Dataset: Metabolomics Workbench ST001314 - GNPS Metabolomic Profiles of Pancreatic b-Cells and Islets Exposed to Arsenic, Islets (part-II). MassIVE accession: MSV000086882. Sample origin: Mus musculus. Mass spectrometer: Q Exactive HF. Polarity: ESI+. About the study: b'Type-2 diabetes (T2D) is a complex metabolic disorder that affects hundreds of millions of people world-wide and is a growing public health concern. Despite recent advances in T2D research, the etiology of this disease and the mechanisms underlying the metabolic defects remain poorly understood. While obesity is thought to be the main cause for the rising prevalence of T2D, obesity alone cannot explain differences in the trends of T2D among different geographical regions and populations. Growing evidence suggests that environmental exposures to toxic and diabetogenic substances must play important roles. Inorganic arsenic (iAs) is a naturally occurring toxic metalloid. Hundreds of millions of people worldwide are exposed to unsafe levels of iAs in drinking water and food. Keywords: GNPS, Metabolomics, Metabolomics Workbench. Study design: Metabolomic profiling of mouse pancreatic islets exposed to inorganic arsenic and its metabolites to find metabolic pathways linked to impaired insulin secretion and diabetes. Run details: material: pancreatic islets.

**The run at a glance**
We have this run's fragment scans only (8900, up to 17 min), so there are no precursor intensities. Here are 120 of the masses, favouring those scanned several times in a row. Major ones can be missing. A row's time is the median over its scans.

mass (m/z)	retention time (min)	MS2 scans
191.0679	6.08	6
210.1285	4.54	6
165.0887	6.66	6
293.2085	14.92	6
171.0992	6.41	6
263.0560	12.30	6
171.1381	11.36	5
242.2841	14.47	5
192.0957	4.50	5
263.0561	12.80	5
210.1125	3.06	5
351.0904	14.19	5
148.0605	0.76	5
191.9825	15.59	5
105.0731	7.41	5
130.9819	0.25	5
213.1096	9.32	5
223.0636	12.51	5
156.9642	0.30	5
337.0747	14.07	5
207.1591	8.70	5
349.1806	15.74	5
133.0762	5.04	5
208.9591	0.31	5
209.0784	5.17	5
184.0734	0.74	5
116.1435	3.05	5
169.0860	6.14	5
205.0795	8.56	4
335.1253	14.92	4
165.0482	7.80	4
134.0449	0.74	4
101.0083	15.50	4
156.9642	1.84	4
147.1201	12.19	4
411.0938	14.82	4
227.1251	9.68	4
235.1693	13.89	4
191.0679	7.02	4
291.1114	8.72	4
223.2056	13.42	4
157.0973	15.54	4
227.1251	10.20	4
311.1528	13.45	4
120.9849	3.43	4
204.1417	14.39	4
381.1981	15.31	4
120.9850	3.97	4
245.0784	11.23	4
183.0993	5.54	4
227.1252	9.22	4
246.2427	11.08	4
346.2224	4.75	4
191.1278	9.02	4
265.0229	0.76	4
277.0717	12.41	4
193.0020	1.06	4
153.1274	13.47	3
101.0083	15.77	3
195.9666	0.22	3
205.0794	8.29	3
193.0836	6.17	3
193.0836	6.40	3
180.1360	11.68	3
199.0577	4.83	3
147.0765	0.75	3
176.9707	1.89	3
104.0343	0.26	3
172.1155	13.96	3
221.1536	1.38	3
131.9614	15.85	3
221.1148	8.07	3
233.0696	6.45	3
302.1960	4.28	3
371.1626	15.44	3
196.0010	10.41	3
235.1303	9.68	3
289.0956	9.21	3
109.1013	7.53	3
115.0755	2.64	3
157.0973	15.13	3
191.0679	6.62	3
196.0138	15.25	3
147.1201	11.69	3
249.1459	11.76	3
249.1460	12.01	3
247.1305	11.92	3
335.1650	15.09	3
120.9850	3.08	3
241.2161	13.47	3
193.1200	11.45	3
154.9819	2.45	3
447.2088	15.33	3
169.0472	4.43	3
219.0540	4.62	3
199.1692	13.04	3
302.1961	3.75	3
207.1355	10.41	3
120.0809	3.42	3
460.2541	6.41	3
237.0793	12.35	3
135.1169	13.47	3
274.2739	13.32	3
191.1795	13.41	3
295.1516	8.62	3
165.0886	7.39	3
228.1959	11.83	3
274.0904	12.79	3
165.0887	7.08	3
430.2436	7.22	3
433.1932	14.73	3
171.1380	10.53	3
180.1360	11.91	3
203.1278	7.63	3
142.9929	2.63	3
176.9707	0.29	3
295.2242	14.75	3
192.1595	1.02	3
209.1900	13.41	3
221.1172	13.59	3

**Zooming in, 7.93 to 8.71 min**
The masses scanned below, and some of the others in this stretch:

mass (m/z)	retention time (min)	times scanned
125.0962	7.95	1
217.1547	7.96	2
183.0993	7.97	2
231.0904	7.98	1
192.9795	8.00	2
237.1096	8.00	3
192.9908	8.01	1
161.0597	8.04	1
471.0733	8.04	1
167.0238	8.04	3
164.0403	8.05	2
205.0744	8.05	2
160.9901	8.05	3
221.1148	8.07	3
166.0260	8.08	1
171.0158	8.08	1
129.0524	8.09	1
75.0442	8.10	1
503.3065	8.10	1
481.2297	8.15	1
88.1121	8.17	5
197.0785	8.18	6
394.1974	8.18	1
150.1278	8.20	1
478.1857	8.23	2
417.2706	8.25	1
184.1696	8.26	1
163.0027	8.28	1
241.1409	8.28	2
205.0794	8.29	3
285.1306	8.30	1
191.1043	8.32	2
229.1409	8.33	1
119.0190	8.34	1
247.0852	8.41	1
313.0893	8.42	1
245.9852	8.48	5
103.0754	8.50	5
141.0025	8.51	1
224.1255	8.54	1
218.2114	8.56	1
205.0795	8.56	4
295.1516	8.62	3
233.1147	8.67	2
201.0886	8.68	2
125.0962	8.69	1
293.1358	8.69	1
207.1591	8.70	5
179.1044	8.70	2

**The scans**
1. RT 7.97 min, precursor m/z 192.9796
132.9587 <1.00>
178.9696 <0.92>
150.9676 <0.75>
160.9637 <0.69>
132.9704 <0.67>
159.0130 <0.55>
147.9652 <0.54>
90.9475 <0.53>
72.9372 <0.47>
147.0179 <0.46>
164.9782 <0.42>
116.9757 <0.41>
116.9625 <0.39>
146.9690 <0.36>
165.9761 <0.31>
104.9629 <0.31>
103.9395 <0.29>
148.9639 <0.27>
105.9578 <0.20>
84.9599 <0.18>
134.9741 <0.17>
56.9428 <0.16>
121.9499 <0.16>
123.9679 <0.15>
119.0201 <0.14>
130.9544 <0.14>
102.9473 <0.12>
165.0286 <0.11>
Reads as inorganic or metal-containing ion. (p = 0.80)

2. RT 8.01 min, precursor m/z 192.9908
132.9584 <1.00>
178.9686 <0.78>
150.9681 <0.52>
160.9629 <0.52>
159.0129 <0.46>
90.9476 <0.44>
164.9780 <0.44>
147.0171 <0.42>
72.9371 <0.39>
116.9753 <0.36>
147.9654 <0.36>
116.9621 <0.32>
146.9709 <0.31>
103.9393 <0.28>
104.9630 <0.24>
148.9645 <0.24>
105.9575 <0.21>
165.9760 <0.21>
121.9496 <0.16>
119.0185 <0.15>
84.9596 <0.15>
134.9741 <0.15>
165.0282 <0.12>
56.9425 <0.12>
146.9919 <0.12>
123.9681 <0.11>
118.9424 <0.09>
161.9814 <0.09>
Reads as inorganic or metal-containing ion. (p = 0.80)

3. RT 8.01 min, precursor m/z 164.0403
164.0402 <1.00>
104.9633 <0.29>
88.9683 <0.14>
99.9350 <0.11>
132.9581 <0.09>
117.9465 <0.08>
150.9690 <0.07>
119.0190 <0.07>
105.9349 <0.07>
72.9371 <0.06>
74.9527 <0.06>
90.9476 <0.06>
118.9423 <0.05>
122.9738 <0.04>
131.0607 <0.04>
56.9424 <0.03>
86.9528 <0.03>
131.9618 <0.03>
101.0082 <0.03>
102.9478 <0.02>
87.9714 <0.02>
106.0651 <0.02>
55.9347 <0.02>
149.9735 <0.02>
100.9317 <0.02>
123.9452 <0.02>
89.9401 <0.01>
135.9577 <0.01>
Reads as inorganic or metal-containing ion. (p = 0.80)

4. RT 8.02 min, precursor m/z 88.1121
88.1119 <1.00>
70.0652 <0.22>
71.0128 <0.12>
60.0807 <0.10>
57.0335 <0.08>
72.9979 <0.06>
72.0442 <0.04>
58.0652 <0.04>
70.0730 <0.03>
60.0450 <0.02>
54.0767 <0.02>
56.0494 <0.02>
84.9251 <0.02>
Precursor loses C2H4 to 60.0807. C5H14N+; most likely C5H13N as [M+H]+. No structure assigned.

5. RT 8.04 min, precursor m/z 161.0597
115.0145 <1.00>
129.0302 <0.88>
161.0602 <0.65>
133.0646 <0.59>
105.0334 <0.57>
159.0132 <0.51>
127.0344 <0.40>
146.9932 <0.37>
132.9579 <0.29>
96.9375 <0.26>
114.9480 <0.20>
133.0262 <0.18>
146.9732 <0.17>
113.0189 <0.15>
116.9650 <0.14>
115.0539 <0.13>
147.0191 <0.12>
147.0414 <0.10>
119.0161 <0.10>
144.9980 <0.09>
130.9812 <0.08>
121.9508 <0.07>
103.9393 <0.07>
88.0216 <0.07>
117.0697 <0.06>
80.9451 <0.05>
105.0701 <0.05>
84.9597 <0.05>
Precursor loses CO to 133.0646, CH2O2 to 115.0539. Tentative composition C10H9O2+. Some main peaks are unassigned, so the spectrum may be mixed.

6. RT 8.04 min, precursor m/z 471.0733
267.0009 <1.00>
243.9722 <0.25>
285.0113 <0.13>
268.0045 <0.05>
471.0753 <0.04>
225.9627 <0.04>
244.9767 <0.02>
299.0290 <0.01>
Reads as siloxane background ion. (p = 0.95)

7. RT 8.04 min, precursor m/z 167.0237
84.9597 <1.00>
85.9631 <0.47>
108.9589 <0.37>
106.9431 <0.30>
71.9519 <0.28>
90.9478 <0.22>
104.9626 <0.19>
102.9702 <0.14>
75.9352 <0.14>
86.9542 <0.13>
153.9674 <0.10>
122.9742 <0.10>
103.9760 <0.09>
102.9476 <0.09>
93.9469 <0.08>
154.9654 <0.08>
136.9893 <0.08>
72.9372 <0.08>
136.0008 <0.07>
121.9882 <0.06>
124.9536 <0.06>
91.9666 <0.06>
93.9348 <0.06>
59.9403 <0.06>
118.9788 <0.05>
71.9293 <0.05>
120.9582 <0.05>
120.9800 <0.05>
Reads as inorganic or metal-containing ion. (p = 0.80)

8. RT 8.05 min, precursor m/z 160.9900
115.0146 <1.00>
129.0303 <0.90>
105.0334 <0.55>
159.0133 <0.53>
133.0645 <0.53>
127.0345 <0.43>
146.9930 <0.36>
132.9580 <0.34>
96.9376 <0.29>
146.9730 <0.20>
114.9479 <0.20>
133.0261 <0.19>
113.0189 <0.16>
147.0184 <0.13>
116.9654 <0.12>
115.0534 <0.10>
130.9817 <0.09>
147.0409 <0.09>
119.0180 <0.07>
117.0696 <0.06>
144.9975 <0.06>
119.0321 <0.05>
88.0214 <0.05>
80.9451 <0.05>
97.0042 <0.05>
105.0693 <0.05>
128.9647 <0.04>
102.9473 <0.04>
Probably not a sample metabolite as such: magnesium adduct ion, MgC7H5OS+. (p = 0.63)

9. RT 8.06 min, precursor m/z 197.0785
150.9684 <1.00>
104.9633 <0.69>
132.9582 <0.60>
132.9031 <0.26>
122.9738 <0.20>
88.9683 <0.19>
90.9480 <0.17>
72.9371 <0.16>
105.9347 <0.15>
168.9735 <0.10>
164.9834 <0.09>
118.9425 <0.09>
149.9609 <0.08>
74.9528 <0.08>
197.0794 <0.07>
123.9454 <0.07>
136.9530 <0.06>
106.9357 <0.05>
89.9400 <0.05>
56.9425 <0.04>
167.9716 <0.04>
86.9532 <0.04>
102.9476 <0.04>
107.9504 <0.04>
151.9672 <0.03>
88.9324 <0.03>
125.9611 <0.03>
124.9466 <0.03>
Reads as inorganic or metal-containing ion. (p = 0.80)

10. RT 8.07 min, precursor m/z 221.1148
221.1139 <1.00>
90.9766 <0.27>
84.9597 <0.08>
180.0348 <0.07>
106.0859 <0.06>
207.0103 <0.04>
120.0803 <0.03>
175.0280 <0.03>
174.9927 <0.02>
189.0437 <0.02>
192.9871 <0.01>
No formula scored well. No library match.

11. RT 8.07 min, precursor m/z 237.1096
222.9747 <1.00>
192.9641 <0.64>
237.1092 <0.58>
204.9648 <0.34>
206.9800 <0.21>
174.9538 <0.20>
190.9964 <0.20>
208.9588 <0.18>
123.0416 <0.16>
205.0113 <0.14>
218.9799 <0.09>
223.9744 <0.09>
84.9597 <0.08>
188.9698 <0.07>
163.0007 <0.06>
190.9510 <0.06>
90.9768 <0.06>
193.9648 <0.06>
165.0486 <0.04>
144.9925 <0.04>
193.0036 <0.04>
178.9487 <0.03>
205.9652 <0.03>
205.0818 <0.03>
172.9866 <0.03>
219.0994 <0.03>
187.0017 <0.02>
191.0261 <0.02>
Reads as inorganic or metal-containing ion. (p = 0.80)

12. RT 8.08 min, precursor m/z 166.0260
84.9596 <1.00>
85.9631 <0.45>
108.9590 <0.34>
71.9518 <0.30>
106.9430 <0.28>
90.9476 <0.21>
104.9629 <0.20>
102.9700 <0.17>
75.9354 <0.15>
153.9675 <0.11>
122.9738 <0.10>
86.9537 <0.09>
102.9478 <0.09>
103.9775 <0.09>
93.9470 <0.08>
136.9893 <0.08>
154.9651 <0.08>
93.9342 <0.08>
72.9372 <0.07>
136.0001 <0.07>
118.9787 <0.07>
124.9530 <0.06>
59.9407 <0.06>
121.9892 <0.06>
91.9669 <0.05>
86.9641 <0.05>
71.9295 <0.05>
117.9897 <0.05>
Reads as inorganic or metal-containing ion. (p = 0.80)

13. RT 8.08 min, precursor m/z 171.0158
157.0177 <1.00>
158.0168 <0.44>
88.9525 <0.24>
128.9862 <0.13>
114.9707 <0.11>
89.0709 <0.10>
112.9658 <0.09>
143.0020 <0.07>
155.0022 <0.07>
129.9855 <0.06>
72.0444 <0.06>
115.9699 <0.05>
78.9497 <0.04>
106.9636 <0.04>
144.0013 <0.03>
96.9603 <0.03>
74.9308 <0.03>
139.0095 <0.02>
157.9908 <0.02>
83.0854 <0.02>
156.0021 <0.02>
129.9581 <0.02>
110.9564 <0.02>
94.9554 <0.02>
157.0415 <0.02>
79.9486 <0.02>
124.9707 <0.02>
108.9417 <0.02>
No formula scored well. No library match.

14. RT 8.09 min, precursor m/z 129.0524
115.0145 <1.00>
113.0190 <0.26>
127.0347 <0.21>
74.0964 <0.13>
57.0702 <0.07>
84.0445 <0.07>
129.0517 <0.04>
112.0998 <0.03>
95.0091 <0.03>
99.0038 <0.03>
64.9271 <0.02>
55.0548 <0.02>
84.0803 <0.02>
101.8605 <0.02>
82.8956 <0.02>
Probably not a sample metabolite as such: magnesium adduct ion, MgC6H10Na+. (p = 0.62)

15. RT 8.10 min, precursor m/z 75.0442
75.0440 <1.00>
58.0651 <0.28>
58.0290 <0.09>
C3H7O2+; most likely C3H6O2 as [M+H]+. No structure assigned.

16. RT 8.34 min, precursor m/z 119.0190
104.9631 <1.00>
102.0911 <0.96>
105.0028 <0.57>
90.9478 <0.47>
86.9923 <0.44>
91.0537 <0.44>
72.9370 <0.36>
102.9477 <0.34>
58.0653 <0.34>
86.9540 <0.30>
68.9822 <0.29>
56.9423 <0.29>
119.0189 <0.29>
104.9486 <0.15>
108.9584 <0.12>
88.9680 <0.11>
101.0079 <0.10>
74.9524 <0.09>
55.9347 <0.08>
Precursor loses H2O to 101.0079, CH4O to 86.9923. No formula scored well. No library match.

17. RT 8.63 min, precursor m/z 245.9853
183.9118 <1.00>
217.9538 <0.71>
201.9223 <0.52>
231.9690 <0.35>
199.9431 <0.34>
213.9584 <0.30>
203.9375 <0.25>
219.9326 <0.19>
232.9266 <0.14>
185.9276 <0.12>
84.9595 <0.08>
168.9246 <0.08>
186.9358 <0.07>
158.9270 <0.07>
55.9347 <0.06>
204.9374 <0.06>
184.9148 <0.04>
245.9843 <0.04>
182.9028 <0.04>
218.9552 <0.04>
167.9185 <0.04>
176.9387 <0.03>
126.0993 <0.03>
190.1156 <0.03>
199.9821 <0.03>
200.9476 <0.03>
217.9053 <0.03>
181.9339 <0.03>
Reads as inorganic or metal-containing ion. (p = 0.80)

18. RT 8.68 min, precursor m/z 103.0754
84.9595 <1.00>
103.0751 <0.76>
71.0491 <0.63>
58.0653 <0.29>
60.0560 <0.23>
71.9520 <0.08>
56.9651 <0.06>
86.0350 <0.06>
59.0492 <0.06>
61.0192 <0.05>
Precursor loses CH4O to 71.0491. C5H11O2+; most likely C5H10O2 as [M+H]+. No structure assigned.

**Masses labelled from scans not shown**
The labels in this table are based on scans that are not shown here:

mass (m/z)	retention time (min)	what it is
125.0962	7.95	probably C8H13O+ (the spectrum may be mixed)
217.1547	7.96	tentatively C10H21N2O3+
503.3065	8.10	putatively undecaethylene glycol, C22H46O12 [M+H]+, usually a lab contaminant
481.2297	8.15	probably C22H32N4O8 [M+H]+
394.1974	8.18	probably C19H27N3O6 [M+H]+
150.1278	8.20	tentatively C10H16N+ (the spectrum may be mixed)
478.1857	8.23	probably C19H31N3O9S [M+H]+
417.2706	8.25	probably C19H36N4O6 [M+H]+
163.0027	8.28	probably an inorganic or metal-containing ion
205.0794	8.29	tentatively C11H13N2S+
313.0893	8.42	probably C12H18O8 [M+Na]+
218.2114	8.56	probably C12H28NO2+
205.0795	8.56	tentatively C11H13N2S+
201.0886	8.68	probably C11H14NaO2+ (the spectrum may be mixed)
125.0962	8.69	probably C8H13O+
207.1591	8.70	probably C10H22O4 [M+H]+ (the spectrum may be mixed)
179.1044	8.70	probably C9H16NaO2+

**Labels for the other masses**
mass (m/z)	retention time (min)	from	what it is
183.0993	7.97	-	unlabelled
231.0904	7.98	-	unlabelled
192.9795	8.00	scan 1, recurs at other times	probably an inorganic or metal-containing ion (perhaps background, or a peak's tail)
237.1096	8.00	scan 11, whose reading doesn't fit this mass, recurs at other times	unlabelled (perhaps background, or a peak's tail)
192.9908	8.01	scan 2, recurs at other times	probably an inorganic or metal-containing ion (perhaps background, or a peak's tail)
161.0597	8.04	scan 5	tentatively C10H9O2+ (the spectrum may be mixed)
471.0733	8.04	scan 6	probably a siloxane background ion
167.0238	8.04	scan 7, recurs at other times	probably an inorganic or metal-containing ion (perhaps background, or a peak's tail)
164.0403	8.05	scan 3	probably an inorganic or metal-containing ion
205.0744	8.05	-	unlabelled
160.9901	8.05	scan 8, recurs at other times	probably a magnesium adduct ion (perhaps background, or a peak's tail)
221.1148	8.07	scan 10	unlabelled
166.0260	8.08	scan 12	probably an inorganic or metal-containing ion
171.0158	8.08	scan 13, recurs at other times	unlabelled (perhaps background, or a peak's tail)
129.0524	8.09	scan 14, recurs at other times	probably a magnesium adduct ion (perhaps background, or a peak's tail)
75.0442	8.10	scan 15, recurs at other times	probably C3H6O2 [M+H]+ (perhaps background, or a peak's tail)
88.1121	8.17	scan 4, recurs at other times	probably C5H13N [M+H]+ (perhaps background, or a peak's tail)
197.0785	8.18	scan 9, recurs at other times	probably an inorganic or metal-containing ion (perhaps background, or a peak's tail)
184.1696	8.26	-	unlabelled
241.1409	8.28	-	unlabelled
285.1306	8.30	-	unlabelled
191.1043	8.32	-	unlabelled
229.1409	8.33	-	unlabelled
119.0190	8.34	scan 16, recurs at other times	unlabelled (perhaps background, or a peak's tail)
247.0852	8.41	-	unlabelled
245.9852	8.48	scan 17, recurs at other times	probably an inorganic or metal-containing ion (perhaps background, or a peak's tail)
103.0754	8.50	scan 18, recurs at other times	probably C5H10O2 [M+H]+ (perhaps background, or a peak's tail)
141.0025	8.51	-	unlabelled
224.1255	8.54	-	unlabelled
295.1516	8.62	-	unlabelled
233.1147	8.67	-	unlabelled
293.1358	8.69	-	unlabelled